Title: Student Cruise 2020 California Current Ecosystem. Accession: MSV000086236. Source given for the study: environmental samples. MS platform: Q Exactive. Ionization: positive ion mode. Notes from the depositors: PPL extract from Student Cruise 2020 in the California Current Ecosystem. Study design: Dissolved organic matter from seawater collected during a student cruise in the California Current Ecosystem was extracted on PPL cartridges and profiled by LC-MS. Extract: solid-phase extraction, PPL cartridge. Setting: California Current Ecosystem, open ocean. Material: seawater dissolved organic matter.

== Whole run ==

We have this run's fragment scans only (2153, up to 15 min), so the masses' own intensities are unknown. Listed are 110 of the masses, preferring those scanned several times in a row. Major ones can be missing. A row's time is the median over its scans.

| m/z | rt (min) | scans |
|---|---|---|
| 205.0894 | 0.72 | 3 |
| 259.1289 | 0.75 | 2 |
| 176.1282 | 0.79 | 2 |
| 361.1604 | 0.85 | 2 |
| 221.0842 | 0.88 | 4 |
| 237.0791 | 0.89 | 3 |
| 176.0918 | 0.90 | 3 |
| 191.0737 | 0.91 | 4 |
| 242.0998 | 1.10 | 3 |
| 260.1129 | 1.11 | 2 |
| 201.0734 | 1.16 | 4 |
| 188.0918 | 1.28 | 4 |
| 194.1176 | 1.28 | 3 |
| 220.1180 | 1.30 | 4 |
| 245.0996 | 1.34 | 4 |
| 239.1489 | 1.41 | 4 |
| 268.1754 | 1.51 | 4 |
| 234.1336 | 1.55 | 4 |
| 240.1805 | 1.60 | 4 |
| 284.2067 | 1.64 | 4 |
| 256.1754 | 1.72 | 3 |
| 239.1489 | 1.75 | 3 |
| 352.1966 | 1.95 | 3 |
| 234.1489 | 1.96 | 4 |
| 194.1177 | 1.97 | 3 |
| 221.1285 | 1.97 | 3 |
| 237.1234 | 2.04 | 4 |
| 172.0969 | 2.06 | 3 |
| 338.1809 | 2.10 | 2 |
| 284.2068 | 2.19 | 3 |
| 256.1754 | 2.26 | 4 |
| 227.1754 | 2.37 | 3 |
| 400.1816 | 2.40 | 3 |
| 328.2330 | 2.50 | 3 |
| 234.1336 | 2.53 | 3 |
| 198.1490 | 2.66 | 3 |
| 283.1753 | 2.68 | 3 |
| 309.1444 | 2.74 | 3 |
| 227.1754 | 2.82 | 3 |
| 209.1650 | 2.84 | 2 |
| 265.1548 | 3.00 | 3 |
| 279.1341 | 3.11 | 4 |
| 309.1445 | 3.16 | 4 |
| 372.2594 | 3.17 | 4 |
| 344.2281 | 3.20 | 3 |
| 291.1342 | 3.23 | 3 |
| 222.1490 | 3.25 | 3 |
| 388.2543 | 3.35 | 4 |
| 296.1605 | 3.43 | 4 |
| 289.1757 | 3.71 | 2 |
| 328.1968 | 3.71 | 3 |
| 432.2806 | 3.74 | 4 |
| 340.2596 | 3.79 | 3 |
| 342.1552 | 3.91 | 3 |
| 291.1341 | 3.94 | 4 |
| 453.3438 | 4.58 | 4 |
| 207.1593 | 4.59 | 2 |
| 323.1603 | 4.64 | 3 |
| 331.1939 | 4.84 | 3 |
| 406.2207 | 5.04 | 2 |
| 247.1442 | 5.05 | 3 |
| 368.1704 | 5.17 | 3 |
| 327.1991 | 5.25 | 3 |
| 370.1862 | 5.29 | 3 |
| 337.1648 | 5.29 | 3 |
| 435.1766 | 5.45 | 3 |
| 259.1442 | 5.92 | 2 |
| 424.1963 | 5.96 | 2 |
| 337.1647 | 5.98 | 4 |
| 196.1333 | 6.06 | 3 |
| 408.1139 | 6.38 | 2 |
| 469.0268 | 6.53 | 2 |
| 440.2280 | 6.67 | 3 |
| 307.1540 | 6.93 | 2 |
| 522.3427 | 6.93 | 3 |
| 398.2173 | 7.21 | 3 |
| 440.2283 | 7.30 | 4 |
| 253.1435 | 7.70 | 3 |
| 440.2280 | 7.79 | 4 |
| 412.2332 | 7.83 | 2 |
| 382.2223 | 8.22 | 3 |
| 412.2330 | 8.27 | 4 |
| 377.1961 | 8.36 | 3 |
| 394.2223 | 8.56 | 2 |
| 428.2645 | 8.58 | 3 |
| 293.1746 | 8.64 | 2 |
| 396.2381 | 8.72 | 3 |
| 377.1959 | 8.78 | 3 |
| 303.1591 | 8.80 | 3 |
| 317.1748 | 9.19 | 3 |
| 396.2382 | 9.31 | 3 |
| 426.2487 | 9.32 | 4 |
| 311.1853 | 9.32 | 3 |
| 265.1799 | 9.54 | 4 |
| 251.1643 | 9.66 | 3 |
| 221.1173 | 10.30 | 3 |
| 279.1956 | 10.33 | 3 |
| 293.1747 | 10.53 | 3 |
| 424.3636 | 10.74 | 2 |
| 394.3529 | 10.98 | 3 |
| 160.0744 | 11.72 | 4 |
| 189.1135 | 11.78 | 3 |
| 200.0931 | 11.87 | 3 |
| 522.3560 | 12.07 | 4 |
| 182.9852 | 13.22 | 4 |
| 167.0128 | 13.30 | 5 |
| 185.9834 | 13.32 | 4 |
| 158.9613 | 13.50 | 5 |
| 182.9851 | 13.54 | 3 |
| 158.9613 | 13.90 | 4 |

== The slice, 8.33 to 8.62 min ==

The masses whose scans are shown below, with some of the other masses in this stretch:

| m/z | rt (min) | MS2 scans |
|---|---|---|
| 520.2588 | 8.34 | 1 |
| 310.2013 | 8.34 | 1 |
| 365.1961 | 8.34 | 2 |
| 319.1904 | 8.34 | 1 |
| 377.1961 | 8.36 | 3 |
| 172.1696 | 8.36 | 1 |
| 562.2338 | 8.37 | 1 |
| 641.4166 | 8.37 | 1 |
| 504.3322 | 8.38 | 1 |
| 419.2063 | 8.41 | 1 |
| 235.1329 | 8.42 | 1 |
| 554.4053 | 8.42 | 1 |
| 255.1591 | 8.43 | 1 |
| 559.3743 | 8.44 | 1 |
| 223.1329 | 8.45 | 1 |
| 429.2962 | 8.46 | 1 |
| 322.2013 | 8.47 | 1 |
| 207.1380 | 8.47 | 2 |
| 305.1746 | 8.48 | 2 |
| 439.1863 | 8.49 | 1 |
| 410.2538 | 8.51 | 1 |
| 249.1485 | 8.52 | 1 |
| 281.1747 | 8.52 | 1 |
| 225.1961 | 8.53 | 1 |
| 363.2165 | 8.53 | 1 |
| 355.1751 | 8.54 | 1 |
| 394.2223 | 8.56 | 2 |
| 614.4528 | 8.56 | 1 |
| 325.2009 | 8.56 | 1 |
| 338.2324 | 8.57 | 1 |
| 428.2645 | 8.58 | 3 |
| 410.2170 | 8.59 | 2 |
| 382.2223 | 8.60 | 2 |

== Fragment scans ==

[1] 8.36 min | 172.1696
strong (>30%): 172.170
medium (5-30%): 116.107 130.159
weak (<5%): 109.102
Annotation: Ion C10H22NO+, likely [M+H]+ of C10H21NO; structure open. Confidence 0.98. Likely class: Carboxylic acids and derivatives.
Peaks: 116.107: C6H14NO+; 130.159: C8H20N+; 172.170: C10H22NO+ (precursor)
Structure candidates for C10H21NO [M+H]+, most likely first: N,N-Dibutylacetamide, CCCCN(CCCC)C(C)=O, p=17%; other, p=83%

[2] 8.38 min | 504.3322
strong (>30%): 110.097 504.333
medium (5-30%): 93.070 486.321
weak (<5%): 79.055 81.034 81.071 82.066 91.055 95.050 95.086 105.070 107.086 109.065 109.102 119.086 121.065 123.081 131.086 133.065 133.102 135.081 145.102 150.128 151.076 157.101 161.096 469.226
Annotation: Ion formula C29H46NO6+; adduct and structure open. Confidence 1.00.
Peaks: 81.071: C6H9+; 91.055: C7H7+; 93.070: C7H9+; 105.070: C8H9+; 107.086: C8H11+; 109.065: C7H9O+; 110.097: C7H12N+; 504.333: C29H46NO6+ (precursor)

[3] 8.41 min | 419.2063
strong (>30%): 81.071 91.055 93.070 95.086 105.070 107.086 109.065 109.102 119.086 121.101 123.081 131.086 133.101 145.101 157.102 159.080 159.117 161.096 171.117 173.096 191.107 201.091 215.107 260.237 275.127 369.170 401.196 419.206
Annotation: Best ion formula, uncertain: C23H31O7+. Confidence 0.78.
Peaks: 81.071: C6H9+; 91.055: C7H7+; 93.070: C7H9+; 95.086: C7H11+; 105.070: C8H9+; 107.086: C8H11+; 109.065: C7H9O+; 109.102: C8H13+; 119.086: C9H11+; 123.081: C8H11O+; 131.086: C10H11+; 157.102: C12H13+; 159.080: C11H11O+; 159.117: C12H15+; 161.096: C11H13O+; 171.117: C13H15+; 173.096: C12H13O+; 191.107: C12H15O2+; 201.091: C13H13O2+; 215.107: C14H15O2+; 369.170: C22H25O5+; 419.206: C23H31O7+ (precursor)

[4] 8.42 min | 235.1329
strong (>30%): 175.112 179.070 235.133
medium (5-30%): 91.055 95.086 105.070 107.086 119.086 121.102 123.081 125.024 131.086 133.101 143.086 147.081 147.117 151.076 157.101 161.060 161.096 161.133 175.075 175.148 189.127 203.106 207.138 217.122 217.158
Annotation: Ion formula C14H19O3+; adduct and structure open. Confidence 1.00.
Peaks: 91.055: C7H7+; 95.086: C7H11+; 105.070: C8H9+; 107.086: C8H11+; 119.086: C9H11+; 123.081: C8H11O+; 125.024: C6H5O3+; 131.086: C10H11+; 143.086: C11H11+; 147.081: C10H11O+; 147.117: C11H15+; 151.076: C9H11O2+; 157.101: C12H13+; 161.060: C10H9O2+; 161.096: C11H13O+; 161.133: C12H17+; 175.075: C11H11O2+; 175.112: C12H15O+; 179.070: C10H11O3+; 189.127: C13H17O+; 203.106: C13H15O2+; 207.138: C13H19O2+; 217.122: C14H17O2+; 235.133: C14H19O3+ (precursor)

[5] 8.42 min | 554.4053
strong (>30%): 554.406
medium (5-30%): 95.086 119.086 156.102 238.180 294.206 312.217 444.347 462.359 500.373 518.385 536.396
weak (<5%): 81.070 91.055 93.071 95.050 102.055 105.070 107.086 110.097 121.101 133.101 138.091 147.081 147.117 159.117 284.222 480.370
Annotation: Ion C31H56NO7+, likely [M+H]+ of C31H55NO7; structure open. Confidence 0.87.
Peaks: 81.070: C6H9+; 91.055: C7H7+; 93.071: C7H9+; 95.050: C6H7O+; 95.086: C7H11+; 102.055: C4H8NO2+; 105.070: C8H9+; 107.086: C8H11+; 110.097: C7H12N+; 119.086: C9H11+; 138.091: C8H12NO+; 147.081: C10H11O+; 147.117: C11H15+; 156.102: C8H14NO2+; 159.117: C12H15+; 238.180: C14H24NO2+; 284.222: C16H30NO3+; 312.217: C17H30NO4+; 462.359: C28H48NO4+; 480.370: C28H50NO5+; 518.385: C31H52NO5+; 536.396: C31H54NO6+; 554.406: C31H56NO7+ (precursor)

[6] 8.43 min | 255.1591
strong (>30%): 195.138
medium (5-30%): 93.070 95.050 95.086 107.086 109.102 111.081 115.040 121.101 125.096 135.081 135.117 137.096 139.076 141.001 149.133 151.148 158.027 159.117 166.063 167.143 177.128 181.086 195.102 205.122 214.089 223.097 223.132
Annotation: Ion C14H23O4+, likely [M+H]+ of C14H22O4; structure open. Confidence 0.85.
Peaks: 93.070: C7H9+; 95.050: C6H7O+; 95.086: C7H11+; 107.086: C8H11+; 109.102: C8H13+; 111.081: C7H11O+; 115.040: C5H7O3+; 125.096: C8H13O+; 135.081: C9H11O+; 135.117: C10H15+; 137.096: C9H13O+; 139.076: C8H11O2+; 149.133: C11H17+; 151.148: C11H19+; 159.117: C12H15+; 167.143: C11H19O+; 177.128: C12H17O+; 181.086: C10H13O3+; 195.102: C11H15O3+; 195.138: C12H19O2+; 205.122: C13H17O2+

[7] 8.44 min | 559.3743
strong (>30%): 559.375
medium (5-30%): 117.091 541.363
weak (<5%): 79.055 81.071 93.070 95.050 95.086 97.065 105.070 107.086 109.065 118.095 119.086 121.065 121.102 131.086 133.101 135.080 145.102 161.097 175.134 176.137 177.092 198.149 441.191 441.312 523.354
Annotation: Best ion formula, uncertain: C32H51N2O6+. Confidence 0.57.
Peaks: 79.055: C6H7+; 81.071: C6H9+; 93.070: C7H9+; 95.050: C6H7O+; 95.086: C7H11+; 97.065: C6H9O+; 105.070: C8H9+; 107.086: C8H11+; 109.065: C7H9O+; 117.091: C6H13O2+; 119.086: C9H11+; 121.065: C8H9O+; 131.086: C10H11+; 135.080: C9H11O+; 161.097: C11H13O+; 175.134: C9H19O3+; 177.092: C11H13O2+; 198.149: C11H20NO2+; 441.312: C27H41N2O3+; 523.354: C32H47N2O4+; 559.375: C32H51N2O6+ (precursor)

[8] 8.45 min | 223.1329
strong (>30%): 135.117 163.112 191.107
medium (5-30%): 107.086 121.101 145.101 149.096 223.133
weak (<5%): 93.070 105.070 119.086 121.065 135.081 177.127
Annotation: Ion C13H19O3+, likely [M+H]+ of C13H18O3; structure open. Confidence 0.93.
Peaks: 93.070: C7H9+; 107.086: C8H11+; 135.117: C10H15+; 149.096: C10H13O+; 163.112: C11H15O+; 191.107: C12H15O2+; 223.133: C13H19O3+ (precursor)

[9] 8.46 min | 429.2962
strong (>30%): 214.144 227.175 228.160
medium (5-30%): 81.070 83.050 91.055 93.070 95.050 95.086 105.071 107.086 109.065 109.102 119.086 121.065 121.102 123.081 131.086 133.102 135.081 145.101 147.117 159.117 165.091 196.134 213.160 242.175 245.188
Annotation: Fragments with one fitting formula: 159.117 C12H15+, 147.117 C11H15+, 135.081 C9H11O+, 131.086 C10H11+, 123.081 C8H11O+, 121.065 C8H9O+, 119.086 C9H11+, 109.102 C8H13+, 109.065 C7H9O+, 107.086 C8H11+, 105.071 C8H9+, 95.086 C7H11+, 95.050 C6H7O+, 93.070 C7H9+, 91.055 C7H7+, 83.050 C5H7O+, 81.070 C6H9+. No formula scored well. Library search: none.

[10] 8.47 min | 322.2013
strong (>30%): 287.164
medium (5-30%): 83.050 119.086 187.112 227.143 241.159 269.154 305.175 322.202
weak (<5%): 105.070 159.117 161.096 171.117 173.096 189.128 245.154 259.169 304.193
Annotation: Ion C18H28NO4+, likely [M+NH4]+ of C18H24O4; structure open. Confidence 0.99.
Peaks: 83.050: C5H7O+; 119.086: C9H11+; 173.096: C12H13O+; 187.112: C13H15O+; 227.143: C16H19O+; 241.159: C17H21O+; 269.154: C18H21O2+; 287.164: C18H23O3+; 322.202: C18H28NO4+ (precursor)
Structure candidates for C18H24O4 [M+NH4]+, most likely first: CC1=CC(=O)C(C)(CCC(=O)O)C2C3CC4CC12CC4(C)O3, p=14%; CC(C=CC1(O)C(C)=C(C2CC2)C(=O)CC1(C)C)=CC(=O)O, p=13%; C=CCC1=C(C)C(O)(C=CC(C)=CC(=O)O)C(C)(C)CC1=O, p=6%; CC12CCC34CC3(CC(=O)O)C(=O)CCC4C1(C)CCC2=O, p=6%; other, p=61%

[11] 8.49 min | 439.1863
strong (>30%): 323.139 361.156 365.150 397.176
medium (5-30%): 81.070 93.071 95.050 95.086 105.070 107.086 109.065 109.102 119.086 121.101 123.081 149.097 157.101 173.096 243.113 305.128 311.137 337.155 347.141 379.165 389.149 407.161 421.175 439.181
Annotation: Ion C24H27N2O6+, likely [M+H]+ of C24H26N2O6; structure open. Confidence 0.90.
Peaks: 81.070: C6H9+; 93.071: C7H9+; 95.050: C6H7O+; 95.086: C7H11+; 105.070: C8H9+; 107.086: C8H11+; 109.065: C7H9O+; 109.102: C8H13+; 119.086: C9H11+; 123.081: C8H11O+; 149.097: C10H13O+; 157.101: C12H13+; 173.096: C12H13O+; 243.113: C14H15N2O2+; 305.128: C16H19NO5+•; 311.137: C15H21NO6+•; 337.155: C20H21N2O3+; 347.141: C21H19N2O3+; 361.156: C22H21N2O3+; 365.150: C21H21N2O4+; 379.165: C22H23N2O4+; 407.161: C23H23N2O5+

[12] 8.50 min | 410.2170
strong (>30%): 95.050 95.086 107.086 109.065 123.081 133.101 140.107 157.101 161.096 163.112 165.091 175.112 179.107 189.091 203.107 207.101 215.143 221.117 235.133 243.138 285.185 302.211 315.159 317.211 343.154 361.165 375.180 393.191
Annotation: Ion formula C21H32NO7+; adduct and structure open. Confidence 0.97.
Peaks: 95.050: C6H7O+; 95.086: C7H11+; 107.086: C8H11+; 109.065: C7H9O+; 123.081: C8H11O+; 157.101: C12H13+; 161.096: C11H13O+; 163.112: C11H15O+; 165.091: C10H13O2+; 175.112: C12H15O+; 179.107: C11H15O2+; 189.091: C12H13O2+; 203.107: C13H15O2+; 207.101: C12H15O3+; 215.143: C15H19O+; 235.133: C14H19O3+; 243.138: C16H19O2+; 393.191: C21H29O7+

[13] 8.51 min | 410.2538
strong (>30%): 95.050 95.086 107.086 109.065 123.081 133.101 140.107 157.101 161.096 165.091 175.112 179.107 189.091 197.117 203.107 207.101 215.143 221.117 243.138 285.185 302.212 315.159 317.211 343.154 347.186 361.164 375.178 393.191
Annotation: Ion formula C22H36NO6+; adduct and structure open. Confidence 0.99.
Peaks: 95.050: C6H7O+; 95.086: C7H11+; 107.086: C8H11+; 109.065: C7H9O+; 123.081: C8H11O+; 157.101: C12H13+; 161.096: C11H13O+; 165.091: C10H13O2+; 175.112: C12H15O+; 179.107: C11H15O2+; 189.091: C12H13O2+; 197.117: C11H17O3+; 203.107: C13H15O2+; 215.143: C15H19O+; 302.212: C19H28NO2+; 315.159: C19H23O4+; 347.186: C20H27O5+

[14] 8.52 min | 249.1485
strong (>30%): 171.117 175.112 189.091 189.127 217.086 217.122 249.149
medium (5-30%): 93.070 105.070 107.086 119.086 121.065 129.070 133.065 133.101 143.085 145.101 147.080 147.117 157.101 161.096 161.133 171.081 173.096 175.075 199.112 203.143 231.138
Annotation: Ion formula C15H21O3+; adduct and structure open. Confidence 1.00.
Peaks: 93.070: C7H9+; 105.070: C8H9+; 107.086: C8H11+; 119.086: C9H11+; 121.065: C8H9O+; 129.070: C10H9+; 133.065: C9H9O+; 143.085: C11H11+; 147.080: C10H11O+; 147.117: C11H15+; 157.101: C12H13+; 161.096: C11H13O+; 161.133: C12H17+; 171.081: C12H11O+; 171.117: C13H15+; 173.096: C12H13O+; 175.075: C11H11O2+; 175.112: C12H15O+; 189.091: C12H13O2+; 189.127: C13H17O+; 199.112: C14H15O+; 203.143: C14H19O+; 231.138: C15H19O2+; 249.149: C15H21O3+ (precursor)

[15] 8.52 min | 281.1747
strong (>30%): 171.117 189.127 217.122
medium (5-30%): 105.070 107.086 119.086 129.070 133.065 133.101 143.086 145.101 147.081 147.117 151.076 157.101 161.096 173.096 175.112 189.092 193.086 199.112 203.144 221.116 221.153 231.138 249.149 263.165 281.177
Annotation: Ion C16H25O4+, likely [M+H]+ of C16H24O4; structure open. Confidence 0.97.
Peaks: 105.070: C8H9+; 107.086: C8H11+; 119.086: C9H11+; 129.070: C10H9+; 133.065: C9H9O+; 143.086: C11H11+; 147.081: C10H11O+; 147.117: C11H15+; 151.076: C9H11O2+; 161.096: C11H13O+; 171.117: C13H15+; 175.112: C12H15O+; 189.127: C13H17O+; 193.086: C11H13O3+; 199.112: C14H15O+; 203.144: C14H19O+; 217.122: C14H17O2+; 249.149: C15H21O3+; 263.165: C16H23O3+; 281.177: C16H25O4+ (precursor)

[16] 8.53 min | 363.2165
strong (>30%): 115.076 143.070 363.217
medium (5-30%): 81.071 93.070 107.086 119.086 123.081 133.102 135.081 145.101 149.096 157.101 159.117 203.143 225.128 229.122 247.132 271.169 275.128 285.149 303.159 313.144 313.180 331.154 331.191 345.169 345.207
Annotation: Ion formula C21H31O5+; adduct and structure open. Confidence 1.00.
Peaks: 81.071: C6H9+; 93.070: C7H9+; 107.086: C8H11+; 115.076: C6H11O2+; 119.086: C9H11+; 123.081: C8H11O+; 135.081: C9H11O+; 143.070: C7H11O3+; 149.096: C10H13O+; 157.101: C12H13+; 159.117: C12H15+; 203.143: C14H19O+; 229.122: C15H17O2+; 271.169: C18H23O2+; 285.149: C18H21O3+; 303.159: C18H23O4+; 313.180: C20H25O3+; 331.191: C20H27O4+; 345.207: C21H29O4+; 363.217: C21H31O5+ (precursor)

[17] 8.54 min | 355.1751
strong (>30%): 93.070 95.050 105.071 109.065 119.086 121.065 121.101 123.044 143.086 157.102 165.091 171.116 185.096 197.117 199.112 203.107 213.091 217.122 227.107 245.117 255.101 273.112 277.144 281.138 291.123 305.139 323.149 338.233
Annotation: Ion C18H27O7+, likely [M+H]+ of C18H26O7; structure open. Confidence 0.94.
Peaks: 93.070: C7H9+; 95.050: C6H7O+; 105.071: C8H9+; 109.065: C7H9O+; 119.086: C9H11+; 121.065: C8H9O+; 123.044: C7H7O2+; 143.086: C11H11+; 157.102: C12H13+; 165.091: C10H13O2+; 185.096: C13H13O+; 197.117: C11H17O3+; 203.107: C13H15O2+; 217.122: C14H17O2+; 227.107: C15H15O2+; 245.117: C15H17O3+; 273.112: C16H17O4+; 277.144: C16H21O4+; 291.123: C16H19O5+; 305.139: C17H21O5+

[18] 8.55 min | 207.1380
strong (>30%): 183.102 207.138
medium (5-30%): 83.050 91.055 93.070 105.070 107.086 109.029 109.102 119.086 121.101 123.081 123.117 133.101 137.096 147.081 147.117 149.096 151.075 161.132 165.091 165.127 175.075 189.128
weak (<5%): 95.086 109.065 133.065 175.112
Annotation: Ion formula C13H19O2+; adduct and structure open. Confidence 0.99.
Peaks: 83.050: C5H7O+; 91.055: C7H7+; 93.070: C7H9+; 95.086: C7H11+; 105.070: C8H9+; 107.086: C8H11+; 109.029: C6H5O2+; 109.065: C7H9O+; 109.102: C8H13+; 119.086: C9H11+; 123.081: C8H11O+; 123.117: C9H15+; 133.065: C9H9O+; 137.096: C9H13O+; 147.081: C10H11O+; 147.117: C11H15+; 149.096: C10H13O+; 151.075: C9H11O2+; 161.132: C12H17+; 165.091: C10H13O2+; 165.127: C11H17O+; 175.112: C12H15O+; 189.128: C13H17O+; 207.138: C13H19O2+ (precursor)

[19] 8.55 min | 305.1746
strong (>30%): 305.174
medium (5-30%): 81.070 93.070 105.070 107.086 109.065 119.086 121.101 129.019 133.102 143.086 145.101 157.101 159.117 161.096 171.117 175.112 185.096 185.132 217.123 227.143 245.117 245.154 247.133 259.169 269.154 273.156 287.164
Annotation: Ion formula C18H25O4+; adduct and structure open. Confidence 1.00.
Peaks: 81.070: C6H9+; 93.070: C7H9+; 105.070: C8H9+; 107.086: C8H11+; 109.065: C7H9O+; 119.086: C9H11+; 129.019: C5H5O4+; 143.086: C11H11+; 157.101: C12H13+; 159.117: C12H15+; 161.096: C11H13O+; 171.117: C13H15+; 175.112: C12H15O+; 185.096: C13H13O+; 217.123: C14H17O2+; 245.154: C16H21O2+; 247.133: C15H19O3+; 269.154: C18H21O2+; 287.164: C18H23O3+; 305.174: C18H25O4+ (precursor)

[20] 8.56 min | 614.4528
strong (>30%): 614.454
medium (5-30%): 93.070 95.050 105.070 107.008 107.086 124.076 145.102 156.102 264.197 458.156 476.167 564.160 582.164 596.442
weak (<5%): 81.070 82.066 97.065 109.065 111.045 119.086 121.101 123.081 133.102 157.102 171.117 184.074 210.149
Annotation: Best ion formula, uncertain: C36H60N3O5+. Confidence 0.58.
Peaks: 81.070: C6H9+; 82.066: C5H8N+; 93.070: C7H9+; 95.050: C6H7O+; 97.065: C6H9O+; 105.070: C8H9+; 107.086: C8H11+; 109.065: C7H9O+; 111.045: C6H7O2+; 119.086: C9H11+; 123.081: C8H11O+; 124.076: C7H10NO+; 156.102: C8H14NO2+; 157.102: C12H13+; 171.117: C13H15+; 210.149: C12H20NO2+; 264.197: C16H26NO2+; 614.454: C36H60N3O5+ (precursor)

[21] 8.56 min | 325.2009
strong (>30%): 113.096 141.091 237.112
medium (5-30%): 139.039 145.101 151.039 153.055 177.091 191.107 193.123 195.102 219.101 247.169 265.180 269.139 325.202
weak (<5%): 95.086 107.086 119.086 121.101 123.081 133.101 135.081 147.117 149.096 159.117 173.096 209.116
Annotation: Ion formula C18H29O5+; adduct and structure open. Confidence 0.91.
Peaks: 95.086: C7H11+; 107.086: C8H11+; 113.096: C7H13O+; 119.086: C9H11+; 139.039: C7H7O3+; 141.091: C8H13O2+; 149.096: C10H13O+; 151.039: C8H7O3+; 153.055: C8H9O3+; 177.091: C11H13O2+; 191.107: C12H15O2+; 193.123: C12H17O2+; 195.102: C11H15O3+; 237.112: C13H17O4+; 247.169: C16H23O2+; 269.139: C14H21O5+; 325.202: C18H29O5+ (precursor)

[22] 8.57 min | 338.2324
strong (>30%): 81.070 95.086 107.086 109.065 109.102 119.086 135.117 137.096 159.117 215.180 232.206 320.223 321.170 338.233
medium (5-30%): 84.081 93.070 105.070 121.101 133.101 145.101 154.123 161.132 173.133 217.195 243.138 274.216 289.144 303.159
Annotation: Ion formula C19H32NO4+; adduct and structure open. Confidence 0.99.
Peaks: 81.070: C6H9+; 84.081: C5H10N+; 93.070: C7H9+; 95.086: C7H11+; 105.070: C8H9+; 107.086: C8H11+; 109.065: C7H9O+; 109.102: C8H13+; 119.086: C9H11+; 135.117: C10H15+; 137.096: C9H13O+; 154.123: C9H16NO+; 159.117: C12H15+; 161.132: C12H17+; 173.133: C13H17+; 215.180: C16H23+; 232.206: C16H26N+; 243.138: C16H19O2+; 320.223: C19H30NO3+; 338.233: C19H32NO4+ (precursor)

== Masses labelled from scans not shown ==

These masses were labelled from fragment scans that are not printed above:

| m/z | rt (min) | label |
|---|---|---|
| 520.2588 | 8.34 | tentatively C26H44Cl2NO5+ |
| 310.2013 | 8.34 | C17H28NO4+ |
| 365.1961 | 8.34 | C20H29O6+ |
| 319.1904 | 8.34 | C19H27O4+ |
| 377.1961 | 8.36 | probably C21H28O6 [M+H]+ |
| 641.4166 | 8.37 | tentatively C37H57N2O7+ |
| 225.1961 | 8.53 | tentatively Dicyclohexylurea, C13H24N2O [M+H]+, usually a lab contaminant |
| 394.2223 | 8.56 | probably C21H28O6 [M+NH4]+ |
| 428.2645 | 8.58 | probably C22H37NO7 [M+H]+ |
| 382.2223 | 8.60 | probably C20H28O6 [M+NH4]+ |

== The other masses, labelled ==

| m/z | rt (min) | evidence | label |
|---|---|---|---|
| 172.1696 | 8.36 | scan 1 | probably C10H21NO [M+H]+ |
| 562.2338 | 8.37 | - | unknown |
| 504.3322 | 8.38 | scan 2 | C29H46NO6+ |
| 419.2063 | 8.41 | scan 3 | tentatively C23H31O7+ |
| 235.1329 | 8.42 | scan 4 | C14H19O3+ |
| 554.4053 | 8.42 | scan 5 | probably C31H55NO7 [M+H]+ |
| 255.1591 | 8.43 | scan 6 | probably C14H22O4 [M+H]+ |
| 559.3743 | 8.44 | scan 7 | tentatively C32H51N2O6+ |
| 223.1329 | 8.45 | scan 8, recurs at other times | probably C13H18O3 [M+H]+ (perhaps background, or a peak's tail) |
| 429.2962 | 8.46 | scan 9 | unknown |
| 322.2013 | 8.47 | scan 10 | probably C18H24O4 [M+NH4]+ |
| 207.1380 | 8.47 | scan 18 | C13H19O2+ |
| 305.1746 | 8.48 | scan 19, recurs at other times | C18H25O4+ (perhaps background, or a peak's tail) |
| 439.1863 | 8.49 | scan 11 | probably C24H26N2O6 [M+H]+ |
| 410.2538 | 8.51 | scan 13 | C22H36NO6+ |
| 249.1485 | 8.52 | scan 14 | C15H21O3+ |
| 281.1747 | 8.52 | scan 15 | probably C16H24O4 [M+H]+ |
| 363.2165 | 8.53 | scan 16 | C21H31O5+ |
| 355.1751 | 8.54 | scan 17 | probably C18H26O7 [M+H]+ |
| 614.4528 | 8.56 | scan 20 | tentatively C36H60N3O5+ |
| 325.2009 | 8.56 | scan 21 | C18H29O5+ |
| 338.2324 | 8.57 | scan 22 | C19H32NO4+ |
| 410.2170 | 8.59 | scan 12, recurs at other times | C21H32NO7+ (perhaps background, or a peak's tail) |